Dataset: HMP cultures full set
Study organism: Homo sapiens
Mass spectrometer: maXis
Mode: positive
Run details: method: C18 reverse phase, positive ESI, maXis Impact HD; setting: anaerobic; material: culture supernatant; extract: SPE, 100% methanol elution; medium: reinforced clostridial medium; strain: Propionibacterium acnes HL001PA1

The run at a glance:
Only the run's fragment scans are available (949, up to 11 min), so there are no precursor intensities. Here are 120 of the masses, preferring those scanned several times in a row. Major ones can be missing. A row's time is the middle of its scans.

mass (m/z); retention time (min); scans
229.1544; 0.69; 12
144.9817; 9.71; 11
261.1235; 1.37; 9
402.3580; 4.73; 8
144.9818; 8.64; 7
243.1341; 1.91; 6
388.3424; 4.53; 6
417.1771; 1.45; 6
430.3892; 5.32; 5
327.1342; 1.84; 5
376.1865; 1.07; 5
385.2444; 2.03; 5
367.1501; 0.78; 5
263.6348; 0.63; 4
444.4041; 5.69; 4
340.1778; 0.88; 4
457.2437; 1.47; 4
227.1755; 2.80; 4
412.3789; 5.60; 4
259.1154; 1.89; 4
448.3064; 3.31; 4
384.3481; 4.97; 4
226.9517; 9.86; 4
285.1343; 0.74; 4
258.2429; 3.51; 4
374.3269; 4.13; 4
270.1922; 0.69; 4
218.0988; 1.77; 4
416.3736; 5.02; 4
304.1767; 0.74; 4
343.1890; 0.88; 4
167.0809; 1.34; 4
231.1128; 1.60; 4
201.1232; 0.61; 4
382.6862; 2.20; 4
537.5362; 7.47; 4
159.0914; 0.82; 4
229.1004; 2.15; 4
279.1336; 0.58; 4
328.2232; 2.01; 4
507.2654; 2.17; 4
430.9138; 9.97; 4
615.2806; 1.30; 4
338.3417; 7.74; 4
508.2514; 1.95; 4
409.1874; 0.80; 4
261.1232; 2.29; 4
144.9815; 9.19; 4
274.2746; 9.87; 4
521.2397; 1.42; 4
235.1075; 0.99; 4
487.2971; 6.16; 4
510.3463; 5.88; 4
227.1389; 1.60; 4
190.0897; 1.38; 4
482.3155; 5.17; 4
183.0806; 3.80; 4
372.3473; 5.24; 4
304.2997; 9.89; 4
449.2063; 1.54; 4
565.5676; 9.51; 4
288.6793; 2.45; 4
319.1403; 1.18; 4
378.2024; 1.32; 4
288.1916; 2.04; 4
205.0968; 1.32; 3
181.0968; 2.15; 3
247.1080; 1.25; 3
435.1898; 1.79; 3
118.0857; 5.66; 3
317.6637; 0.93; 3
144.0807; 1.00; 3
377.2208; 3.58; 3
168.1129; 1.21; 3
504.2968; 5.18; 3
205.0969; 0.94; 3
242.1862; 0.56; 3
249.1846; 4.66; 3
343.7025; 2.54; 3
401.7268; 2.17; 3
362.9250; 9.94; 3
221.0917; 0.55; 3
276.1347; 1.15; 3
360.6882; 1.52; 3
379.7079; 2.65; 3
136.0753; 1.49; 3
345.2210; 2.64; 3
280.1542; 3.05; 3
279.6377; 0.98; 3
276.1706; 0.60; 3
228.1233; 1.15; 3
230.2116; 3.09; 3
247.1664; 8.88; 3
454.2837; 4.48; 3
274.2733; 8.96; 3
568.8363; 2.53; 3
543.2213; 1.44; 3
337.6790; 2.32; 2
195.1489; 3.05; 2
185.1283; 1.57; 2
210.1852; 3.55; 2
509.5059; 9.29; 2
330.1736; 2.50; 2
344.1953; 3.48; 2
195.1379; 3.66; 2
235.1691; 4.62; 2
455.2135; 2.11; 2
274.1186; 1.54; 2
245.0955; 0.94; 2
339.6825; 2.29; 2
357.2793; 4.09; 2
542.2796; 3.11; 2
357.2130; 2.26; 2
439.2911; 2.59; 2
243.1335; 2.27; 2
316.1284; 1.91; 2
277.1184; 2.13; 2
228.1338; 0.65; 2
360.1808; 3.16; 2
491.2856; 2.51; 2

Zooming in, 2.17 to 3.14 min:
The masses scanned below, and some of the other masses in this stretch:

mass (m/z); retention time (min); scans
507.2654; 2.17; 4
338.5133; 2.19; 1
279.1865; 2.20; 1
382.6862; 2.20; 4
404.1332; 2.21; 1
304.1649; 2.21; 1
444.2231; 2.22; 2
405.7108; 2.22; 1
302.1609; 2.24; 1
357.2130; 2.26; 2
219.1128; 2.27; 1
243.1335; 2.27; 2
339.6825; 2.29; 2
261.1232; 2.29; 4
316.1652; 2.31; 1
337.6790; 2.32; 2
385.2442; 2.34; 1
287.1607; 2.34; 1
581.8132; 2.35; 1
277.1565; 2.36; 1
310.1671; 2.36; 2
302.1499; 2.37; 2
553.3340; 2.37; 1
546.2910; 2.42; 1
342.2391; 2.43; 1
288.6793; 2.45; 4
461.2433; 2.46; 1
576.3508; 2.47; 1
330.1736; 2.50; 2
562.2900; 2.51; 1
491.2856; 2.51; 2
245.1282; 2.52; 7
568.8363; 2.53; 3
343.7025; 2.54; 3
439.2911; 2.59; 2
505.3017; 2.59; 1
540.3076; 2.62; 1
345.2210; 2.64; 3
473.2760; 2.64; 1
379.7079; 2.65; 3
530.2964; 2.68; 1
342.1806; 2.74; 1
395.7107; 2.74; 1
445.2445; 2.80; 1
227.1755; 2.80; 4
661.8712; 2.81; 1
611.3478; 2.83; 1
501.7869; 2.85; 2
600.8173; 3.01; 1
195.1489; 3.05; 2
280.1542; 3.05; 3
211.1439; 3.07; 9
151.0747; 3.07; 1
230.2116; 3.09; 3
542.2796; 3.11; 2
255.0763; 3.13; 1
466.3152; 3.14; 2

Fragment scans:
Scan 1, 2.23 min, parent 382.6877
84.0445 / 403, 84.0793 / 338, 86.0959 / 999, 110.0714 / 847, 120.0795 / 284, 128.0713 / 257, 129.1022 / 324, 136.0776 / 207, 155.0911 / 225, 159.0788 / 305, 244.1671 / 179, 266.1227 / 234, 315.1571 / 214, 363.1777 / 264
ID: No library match. No confident formula. Fragments with one fitting formula: 128.0713 C6H10NO2+, 86.0959 C5H12N+, 84.0445 C4H6NO+. Commonly read as 86.0959 (leucine or isoleucine immonium), 84.0445 (glutamate or glutamine fragment), though other structures fit.

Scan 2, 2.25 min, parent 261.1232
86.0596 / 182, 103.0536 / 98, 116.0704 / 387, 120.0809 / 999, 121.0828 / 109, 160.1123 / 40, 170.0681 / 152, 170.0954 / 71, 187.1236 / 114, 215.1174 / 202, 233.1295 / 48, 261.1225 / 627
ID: Tentative composition C14H17N2O3+. A better scan would help confirm this. Estimated probability 0.88.
Fragment ions: m/z 261.1225 C14H17N2O3+ (precursor); m/z 233.1295 C13H17N2O2+; m/z 215.1174 C13H15N2O+; m/z 187.1236 C12H15N2+; m/z 170.0954 C12H12N+; m/z 170.0681 C7H10N2O3+•; m/z 160.1123 C11H14N+; m/z 120.0809 C8H10N+; m/z 116.0704 C5H10NO2+; m/z 103.0536 C8H7+; m/z 86.0596 C4H8NO+

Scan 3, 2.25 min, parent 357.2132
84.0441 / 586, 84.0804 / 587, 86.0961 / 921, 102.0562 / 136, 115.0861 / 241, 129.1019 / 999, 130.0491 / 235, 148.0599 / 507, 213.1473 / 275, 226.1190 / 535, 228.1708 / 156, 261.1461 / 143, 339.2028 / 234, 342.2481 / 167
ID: Likely formula C16H28N4O5 ([M+H]+, ion C16H29N4O5+). Estimated probability 0.85.
Fragment ions: m/z 339.2028 C16H27N4O4+; m/z 261.1461 C14H19N3O2+•; m/z 228.1708 C11H22N3O2+; m/z 226.1190 C10H16N3O3+; m/z 213.1473 C12H21O3+; m/z 148.0599 C5H10NO4+; m/z 130.0491 C5H8NO3+; m/z 129.1019 C6H13N2O+; m/z 115.0861 C5H11N2O+; m/z 86.0961 C5H12N+; m/z 84.0804 C5H10N+; m/z 84.0441 C4H6NO+

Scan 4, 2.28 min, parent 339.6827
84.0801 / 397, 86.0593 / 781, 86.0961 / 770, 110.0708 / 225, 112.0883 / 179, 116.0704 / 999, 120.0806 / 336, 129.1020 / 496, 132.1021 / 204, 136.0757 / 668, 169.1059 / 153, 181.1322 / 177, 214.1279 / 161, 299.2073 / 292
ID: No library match. No confident formula. Fragments with one fitting formula: 132.1021 C6H14NO2+, 120.0806 C8H10N+, 116.0704 C5H10NO2+, 86.0961 C5H12N+, 86.0593 C4H8NO+, 84.0801 C5H10N+. Commonly read as 120.0806 (phenylalanine immonium), 86.0961 (leucine or isoleucine immonium), 84.0801 (lysine or pipecolate immonium), though other structures fit.

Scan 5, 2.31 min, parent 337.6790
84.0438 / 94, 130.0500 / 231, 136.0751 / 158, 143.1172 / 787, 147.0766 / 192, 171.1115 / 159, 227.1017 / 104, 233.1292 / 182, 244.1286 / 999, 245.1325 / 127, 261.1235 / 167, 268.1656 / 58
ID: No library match. No confident formula. Fragments with one fitting formula: 130.0500 C5H8NO3+, 84.0438 C4H6NO+.

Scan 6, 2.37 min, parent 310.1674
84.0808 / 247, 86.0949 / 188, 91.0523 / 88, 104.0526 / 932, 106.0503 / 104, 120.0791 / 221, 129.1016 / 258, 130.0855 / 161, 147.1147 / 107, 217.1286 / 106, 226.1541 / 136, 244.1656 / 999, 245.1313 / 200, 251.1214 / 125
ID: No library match. No confident formula. Fragments with one fitting formula: 106.0503 C3H8NO3+, 84.0808 C5H10N+. Commonly read as 84.0808 (lysine or pipecolate immonium), though other structures fit.

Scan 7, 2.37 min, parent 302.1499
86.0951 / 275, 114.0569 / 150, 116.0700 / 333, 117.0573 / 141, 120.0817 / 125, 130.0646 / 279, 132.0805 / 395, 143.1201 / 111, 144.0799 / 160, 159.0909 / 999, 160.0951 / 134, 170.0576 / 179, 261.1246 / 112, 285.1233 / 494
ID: [M+H]+ of C16H19N3O3; probably trp-pro, NC(Cc1c[nH]c2ccccc12)C(=O)N1CCCC1C(=O)O or a near isomer. Estimated probability 0.79. Class: Carboxylic acids and derivatives.
Fragment ions: m/z 285.1233 C16H17N2O3+; m/z 261.1246 C14H17N2O3+; m/z 159.0909 C10H11N2+; m/z 144.0799 C10H10N+; m/z 132.0805 C9H10N+; m/z 130.0646 C9H8N+; m/z 120.0817 C8H10N+; m/z 117.0573 C8H7N+•; m/z 116.0700 C5H10NO2+; m/z 86.0951 C5H12N+

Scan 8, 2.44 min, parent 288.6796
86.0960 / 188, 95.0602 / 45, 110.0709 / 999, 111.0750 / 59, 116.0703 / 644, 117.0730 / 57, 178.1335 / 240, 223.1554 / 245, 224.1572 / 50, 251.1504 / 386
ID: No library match. No confident formula. Fragments with one fitting formula: 86.0960 C5H12N+. Commonly read as 86.0960 (leucine or isoleucine immonium), though other structures fit.

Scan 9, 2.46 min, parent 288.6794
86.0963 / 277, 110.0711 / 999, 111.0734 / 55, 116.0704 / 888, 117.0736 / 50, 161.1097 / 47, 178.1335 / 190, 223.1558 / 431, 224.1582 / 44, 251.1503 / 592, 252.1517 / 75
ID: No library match. No confident formula. Fragments with one fitting formula: 86.0963 C5H12N+. Commonly read as 86.0963 (leucine or isoleucine immonium), though other structures fit.

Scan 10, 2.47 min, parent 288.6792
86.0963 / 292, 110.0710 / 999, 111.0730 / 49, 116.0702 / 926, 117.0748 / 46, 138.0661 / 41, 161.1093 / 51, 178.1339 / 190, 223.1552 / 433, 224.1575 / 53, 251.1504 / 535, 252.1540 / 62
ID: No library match. No confident formula. Fragments with one fitting formula: 86.0963 C5H12N+. Commonly read as 86.0963 (leucine or isoleucine immonium), though other structures fit.

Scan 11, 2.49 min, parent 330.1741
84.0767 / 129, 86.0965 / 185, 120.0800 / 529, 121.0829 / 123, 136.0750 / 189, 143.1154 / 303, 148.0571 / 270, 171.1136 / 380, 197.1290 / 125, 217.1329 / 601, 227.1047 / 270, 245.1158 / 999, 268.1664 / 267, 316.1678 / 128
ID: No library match. No confident formula. Fragments with one fitting formula: 120.0800 C8H10N+, 86.0965 C5H12N+. Commonly read as 120.0800 (phenylalanine immonium), 86.0965 (leucine or isoleucine immonium), though other structures fit.

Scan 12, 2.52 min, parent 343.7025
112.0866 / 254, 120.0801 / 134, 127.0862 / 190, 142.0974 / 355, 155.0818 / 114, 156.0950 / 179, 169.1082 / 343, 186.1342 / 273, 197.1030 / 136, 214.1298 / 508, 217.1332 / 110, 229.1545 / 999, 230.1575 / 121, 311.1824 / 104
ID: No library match. No confident formula. Fragments with one fitting formula: 120.0801 C8H10N+.

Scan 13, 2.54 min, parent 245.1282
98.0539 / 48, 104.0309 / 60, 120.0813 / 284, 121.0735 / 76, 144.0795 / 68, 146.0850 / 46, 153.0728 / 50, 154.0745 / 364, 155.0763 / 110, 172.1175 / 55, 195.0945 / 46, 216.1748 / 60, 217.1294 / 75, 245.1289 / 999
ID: Likely formula C14H16N2O2 ([M+H]+, ion C14H17N2O2+).

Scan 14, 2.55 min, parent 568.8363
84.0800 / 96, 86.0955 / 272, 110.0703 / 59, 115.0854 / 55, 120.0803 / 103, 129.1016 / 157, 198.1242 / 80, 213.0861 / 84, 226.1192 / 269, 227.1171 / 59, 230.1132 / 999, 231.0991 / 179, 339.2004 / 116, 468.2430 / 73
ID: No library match. No confident formula. Fragments with one fitting formula: 120.0803 C8H10N+, 115.0854 C5H11N2O+, 86.0955 C5H12N+, 84.0800 C5H10N+. Commonly read as 86.0955 (leucine or isoleucine immonium), though other structures fit.

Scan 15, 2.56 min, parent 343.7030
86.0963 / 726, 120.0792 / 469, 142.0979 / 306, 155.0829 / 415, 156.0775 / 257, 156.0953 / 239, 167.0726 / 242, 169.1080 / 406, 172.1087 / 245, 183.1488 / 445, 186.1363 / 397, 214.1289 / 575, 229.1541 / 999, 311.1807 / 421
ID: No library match. No confident formula. Fragments with one fitting formula: 86.0963 C5H12N+. Commonly read as 86.0963 (leucine or isoleucine immonium), though other structures fit.

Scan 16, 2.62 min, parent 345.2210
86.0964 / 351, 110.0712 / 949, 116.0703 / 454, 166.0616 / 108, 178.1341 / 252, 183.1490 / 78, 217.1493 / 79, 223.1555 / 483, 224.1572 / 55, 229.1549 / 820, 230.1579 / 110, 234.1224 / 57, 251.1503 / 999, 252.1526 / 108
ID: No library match. Formula candidates: C17H33N2O3S+ 0.11. Fragments with one fitting formula: 116.0703 C5H10NO2+, 86.0964 C5H12N+. Commonly read as 86.0964 (leucine or isoleucine immonium), though other structures fit.

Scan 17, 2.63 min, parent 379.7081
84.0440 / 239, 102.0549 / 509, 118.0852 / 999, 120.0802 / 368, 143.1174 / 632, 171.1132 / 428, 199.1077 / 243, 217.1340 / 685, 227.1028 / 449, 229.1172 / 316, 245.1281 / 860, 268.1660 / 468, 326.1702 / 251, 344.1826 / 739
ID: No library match. No confident formula. Fragments with one fitting formula: 120.0802 C8H10N+, 118.0852 C5H12NO2+, 102.0549 C4H8NO2+, 84.0440 C4H6NO+. Commonly read as 120.0802 (phenylalanine immonium), 84.0440 (glutamate or glutamine fragment), though other structures fit.

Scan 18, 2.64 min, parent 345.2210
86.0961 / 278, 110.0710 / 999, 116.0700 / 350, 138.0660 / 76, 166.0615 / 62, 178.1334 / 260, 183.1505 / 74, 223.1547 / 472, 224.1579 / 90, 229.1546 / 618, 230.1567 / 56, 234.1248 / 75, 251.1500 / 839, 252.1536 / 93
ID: Probably not a sample metabolite as such: magnesium adduct ion, MgC13H34N2O5Na+. Estimated probability 0.51.

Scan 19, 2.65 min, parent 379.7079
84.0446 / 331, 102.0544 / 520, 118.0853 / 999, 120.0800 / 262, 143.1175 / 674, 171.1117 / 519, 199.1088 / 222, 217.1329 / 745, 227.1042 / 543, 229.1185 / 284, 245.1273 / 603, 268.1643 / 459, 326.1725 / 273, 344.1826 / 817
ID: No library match. No confident formula. Fragments with one fitting formula: 120.0800 C8H10N+, 118.0853 C5H12NO2+, 102.0544 C4H8NO2+, 84.0446 C4H6NO+. Commonly read as 120.0800 (phenylalanine immonium), 84.0446 (glutamate or glutamine fragment), though other structures fit.

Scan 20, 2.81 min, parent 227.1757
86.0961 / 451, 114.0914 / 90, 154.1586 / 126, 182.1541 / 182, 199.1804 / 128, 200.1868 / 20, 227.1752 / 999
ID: [M+H]+ of C12H22N2O2; a weak lead is Cyclo(L-leucyl-leucyl), CC(C)CC1NC(=O)C(CC(C)C)NC1=O or something close to it. Estimated probability 0.51.
Fragment ions: m/z 227.1752 C12H23N2O2+ (precursor); m/z 199.1804 C11H23N2O+; m/z 182.1541 C11H20NO+; m/z 154.1586 C10H20N+; m/z 114.0914 C6H12NO+; m/z 86.0961 C5H12N+

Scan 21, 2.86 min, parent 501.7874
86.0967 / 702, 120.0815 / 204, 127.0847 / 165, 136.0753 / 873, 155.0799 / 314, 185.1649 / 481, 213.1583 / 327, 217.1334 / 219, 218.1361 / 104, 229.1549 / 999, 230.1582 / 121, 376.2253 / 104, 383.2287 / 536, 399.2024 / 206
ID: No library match. No confident formula. Fragments with one fitting formula: 120.0815 C8H10N+, 86.0967 C5H12N+. Commonly read as 120.0815 (phenylalanine immonium), 86.0967 (leucine or isoleucine immonium), though other structures fit.

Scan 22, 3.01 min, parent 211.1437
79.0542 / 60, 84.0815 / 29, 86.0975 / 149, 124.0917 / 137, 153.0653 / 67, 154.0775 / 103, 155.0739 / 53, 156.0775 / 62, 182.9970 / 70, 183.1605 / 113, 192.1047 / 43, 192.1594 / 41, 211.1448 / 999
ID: Likely formula C11H18N2O2 ([M+H]+, ion C11H19N2O2+).

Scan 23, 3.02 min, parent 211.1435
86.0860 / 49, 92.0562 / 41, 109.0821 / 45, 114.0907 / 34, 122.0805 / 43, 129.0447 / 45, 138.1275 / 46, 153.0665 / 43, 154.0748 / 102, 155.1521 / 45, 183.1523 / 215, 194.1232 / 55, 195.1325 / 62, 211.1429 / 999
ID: Tentative composition C11H19N2O2+.

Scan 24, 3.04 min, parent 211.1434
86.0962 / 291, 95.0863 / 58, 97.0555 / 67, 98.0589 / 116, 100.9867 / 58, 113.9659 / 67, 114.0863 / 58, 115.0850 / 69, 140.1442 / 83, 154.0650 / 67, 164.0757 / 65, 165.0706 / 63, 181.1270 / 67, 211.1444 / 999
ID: Likely formula C11H18N2O2 ([M+H]+, ion C11H19N2O2+).

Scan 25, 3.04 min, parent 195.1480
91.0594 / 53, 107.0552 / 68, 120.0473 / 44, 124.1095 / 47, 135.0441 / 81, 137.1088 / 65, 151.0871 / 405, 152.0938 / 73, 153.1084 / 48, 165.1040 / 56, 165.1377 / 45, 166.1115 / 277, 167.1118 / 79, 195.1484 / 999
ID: The ion is C11H19N2O+. A better scan would help confirm this.

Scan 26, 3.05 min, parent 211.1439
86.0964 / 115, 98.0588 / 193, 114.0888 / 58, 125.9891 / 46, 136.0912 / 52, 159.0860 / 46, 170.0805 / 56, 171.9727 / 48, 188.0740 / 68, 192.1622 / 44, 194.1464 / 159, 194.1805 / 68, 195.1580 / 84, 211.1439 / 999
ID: Likely formula C11H18N2O2 ([M+H]+, ion C11H19N2O2+).

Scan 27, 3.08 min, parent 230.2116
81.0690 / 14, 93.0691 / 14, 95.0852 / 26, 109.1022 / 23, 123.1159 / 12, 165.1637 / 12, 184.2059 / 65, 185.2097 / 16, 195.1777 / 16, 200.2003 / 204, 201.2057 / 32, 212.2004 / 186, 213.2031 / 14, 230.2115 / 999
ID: Likely formula C13H27NO2 ([M+H]+, ion C13H28NO2+). Estimated probability 0.85.
Ranked candidates for C13H27NO2 [M+H]+: CCCCCCCCCCC(=O)C(N)CO (in silico) (14%); something else (86%)
Fragment ions: m/z 230.2115 C13H28NO2+ (precursor); m/z 212.2004 C13H26NO+; m/z 200.2003 C12H26NO+; m/z 184.2059 C12H26N+; m/z 165.1637 C12H21+; m/z 123.1159 C9H15+; m/z 95.0852 C7H11+; m/z 93.0691 C7H9+; m/z 81.0690 C6H9+

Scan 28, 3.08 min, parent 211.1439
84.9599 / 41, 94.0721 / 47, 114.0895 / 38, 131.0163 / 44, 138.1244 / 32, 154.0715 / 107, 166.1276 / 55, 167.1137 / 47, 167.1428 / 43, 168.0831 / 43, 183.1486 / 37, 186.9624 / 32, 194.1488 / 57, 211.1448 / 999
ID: The ion is C11H19N2O2+.

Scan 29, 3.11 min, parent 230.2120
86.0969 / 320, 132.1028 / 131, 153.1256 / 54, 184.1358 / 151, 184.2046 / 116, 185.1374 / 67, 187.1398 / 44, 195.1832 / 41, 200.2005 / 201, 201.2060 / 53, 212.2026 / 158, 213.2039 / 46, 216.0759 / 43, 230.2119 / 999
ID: Likely formula C13H27NO2 ([M+H]+, ion C13H28NO2+).

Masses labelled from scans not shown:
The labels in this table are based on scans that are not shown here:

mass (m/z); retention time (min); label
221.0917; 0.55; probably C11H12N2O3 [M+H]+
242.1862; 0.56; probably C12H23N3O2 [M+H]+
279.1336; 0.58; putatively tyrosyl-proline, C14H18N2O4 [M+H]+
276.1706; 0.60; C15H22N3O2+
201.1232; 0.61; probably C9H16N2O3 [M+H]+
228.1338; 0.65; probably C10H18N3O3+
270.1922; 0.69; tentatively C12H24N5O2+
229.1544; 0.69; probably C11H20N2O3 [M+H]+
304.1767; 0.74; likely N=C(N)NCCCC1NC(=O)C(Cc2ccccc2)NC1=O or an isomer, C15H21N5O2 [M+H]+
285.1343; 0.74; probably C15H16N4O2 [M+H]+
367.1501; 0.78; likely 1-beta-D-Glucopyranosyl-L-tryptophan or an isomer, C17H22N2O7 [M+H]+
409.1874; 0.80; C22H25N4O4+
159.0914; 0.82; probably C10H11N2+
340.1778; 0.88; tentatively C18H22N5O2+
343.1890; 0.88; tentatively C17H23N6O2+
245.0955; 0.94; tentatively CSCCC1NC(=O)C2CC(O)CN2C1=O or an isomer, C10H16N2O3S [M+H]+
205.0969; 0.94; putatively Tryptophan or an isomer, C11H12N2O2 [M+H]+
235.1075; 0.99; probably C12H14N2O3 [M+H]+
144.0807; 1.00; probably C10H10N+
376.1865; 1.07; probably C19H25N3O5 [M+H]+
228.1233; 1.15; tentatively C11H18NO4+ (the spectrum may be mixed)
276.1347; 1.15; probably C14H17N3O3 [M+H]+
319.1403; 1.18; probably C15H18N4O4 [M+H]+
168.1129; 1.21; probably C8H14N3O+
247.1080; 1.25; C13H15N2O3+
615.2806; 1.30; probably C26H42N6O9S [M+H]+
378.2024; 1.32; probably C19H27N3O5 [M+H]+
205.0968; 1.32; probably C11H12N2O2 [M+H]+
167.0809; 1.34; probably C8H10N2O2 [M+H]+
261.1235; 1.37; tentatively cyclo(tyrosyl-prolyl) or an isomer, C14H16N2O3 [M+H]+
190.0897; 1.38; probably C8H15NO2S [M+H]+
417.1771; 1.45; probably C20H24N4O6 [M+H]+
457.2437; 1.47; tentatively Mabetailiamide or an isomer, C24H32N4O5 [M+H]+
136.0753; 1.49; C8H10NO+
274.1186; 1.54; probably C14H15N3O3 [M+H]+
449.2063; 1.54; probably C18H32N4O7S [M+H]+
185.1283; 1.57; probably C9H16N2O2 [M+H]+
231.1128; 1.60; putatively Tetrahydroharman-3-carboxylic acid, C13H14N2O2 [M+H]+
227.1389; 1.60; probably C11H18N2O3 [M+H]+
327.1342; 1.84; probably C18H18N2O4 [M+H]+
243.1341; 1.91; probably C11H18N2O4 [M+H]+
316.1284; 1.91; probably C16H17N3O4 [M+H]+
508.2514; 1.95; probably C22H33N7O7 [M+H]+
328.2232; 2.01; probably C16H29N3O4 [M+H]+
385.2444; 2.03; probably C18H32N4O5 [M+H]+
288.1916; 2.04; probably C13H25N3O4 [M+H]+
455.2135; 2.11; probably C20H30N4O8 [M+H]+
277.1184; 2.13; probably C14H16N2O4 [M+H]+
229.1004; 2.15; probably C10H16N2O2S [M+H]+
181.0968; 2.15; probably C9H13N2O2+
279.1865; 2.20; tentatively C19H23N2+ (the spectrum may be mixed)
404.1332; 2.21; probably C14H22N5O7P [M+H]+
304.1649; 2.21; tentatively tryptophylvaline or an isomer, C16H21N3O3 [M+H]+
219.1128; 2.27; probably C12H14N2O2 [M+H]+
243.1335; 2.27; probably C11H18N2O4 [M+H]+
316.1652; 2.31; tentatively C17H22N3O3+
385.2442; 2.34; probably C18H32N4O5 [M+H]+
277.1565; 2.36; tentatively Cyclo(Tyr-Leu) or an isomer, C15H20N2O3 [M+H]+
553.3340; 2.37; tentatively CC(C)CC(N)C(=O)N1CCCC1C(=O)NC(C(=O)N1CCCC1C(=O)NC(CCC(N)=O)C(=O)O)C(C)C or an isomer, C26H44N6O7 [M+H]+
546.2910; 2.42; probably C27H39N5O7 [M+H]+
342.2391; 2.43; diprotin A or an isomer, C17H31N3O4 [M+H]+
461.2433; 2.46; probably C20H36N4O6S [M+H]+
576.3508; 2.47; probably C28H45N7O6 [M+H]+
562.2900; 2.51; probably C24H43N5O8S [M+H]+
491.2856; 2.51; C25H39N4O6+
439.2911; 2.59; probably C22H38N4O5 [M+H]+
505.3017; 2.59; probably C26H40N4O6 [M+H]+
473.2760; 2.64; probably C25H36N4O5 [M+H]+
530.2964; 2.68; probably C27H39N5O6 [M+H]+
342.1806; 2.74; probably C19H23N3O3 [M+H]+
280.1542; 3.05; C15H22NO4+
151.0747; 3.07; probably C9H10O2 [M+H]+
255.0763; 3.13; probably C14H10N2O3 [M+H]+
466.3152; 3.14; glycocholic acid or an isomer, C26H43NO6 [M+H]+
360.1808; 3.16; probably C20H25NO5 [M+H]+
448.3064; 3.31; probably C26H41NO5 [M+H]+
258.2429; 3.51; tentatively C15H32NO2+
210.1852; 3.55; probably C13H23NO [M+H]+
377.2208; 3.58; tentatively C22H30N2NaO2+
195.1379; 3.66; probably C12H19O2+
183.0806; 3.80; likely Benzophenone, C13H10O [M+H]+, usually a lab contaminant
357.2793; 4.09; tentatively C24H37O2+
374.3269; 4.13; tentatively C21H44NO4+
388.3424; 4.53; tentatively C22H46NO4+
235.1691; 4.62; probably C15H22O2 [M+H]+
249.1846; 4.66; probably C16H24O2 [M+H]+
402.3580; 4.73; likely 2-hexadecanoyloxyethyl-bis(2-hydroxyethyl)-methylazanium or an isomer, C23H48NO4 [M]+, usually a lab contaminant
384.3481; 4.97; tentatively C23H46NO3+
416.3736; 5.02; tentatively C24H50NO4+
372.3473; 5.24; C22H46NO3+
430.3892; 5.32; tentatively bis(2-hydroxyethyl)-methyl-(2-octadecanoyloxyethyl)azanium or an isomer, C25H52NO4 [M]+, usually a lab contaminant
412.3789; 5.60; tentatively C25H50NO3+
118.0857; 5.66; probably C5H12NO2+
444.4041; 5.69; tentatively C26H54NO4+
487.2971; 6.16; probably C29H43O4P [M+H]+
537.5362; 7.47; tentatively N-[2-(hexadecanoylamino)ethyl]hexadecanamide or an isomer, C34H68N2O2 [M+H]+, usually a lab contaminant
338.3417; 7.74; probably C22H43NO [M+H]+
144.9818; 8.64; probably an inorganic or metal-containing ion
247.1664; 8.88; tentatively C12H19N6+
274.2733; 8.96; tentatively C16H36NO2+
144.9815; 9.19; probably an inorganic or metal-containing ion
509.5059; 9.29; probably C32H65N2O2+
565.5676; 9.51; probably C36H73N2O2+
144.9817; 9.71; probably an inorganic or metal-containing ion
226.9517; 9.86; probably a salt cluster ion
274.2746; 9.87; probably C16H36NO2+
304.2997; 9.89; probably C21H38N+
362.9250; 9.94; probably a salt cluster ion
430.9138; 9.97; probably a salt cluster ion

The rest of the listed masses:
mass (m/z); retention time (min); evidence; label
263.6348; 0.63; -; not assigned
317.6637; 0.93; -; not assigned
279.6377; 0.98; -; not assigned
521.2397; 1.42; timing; probably [2M+H]+ of the molecule that gives 261.1235 (tentatively cyclo(tyrosyl-prolyl) or an isomer)
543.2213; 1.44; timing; probably [2M+Na]+ of the molecule that gives 261.1235 (tentatively cyclo(tyrosyl-prolyl) or an isomer)
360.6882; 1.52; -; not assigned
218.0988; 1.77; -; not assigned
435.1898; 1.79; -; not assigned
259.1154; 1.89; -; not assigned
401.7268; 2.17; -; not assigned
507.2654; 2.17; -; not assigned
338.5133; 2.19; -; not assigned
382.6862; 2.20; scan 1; not assigned
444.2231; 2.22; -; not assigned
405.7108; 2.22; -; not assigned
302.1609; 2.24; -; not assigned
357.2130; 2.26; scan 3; probably C16H28N4O5 [M+H]+
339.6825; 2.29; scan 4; not assigned
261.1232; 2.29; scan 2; tentatively C14H17N2O3+
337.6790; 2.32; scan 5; not assigned
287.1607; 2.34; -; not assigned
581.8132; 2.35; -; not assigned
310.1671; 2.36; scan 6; not assigned
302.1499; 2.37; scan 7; likely trp-pro or an isomer, C16H19N3O3 [M+H]+
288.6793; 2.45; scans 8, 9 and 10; not assigned
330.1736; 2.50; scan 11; not assigned
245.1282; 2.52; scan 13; probably C14H16N2O2 [M+H]+
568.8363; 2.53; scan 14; not assigned
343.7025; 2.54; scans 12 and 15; not assigned
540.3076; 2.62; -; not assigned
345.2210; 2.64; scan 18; probably a magnesium adduct ion
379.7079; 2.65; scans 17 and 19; not assigned
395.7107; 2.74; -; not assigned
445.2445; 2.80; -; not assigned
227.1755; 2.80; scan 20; tentatively Cyclo(L-leucyl-leucyl) or an isomer, C12H22N2O2 [M+H]+
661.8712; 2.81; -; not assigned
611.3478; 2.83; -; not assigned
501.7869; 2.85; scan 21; not assigned
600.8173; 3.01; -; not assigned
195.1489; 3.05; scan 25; probably C11H19N2O+
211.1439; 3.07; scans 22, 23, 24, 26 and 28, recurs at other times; probably C11H18N2O2 [M+H]+ (perhaps background, or a peak's tail)
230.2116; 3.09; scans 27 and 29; probably C13H27NO2 [M+H]+
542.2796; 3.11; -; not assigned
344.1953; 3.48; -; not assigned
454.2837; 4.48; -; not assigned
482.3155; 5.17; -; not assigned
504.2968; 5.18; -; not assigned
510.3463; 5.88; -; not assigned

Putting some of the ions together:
- At 1.37 min, 3 masses probably come from one molecule, tentatively cyclo(tyrosyl-prolyl) or an isomer (C14H16N2O3): 261.1235 [M+H]+, 521.2397 [2M+H]+ and 543.2213 [2M+Na]+.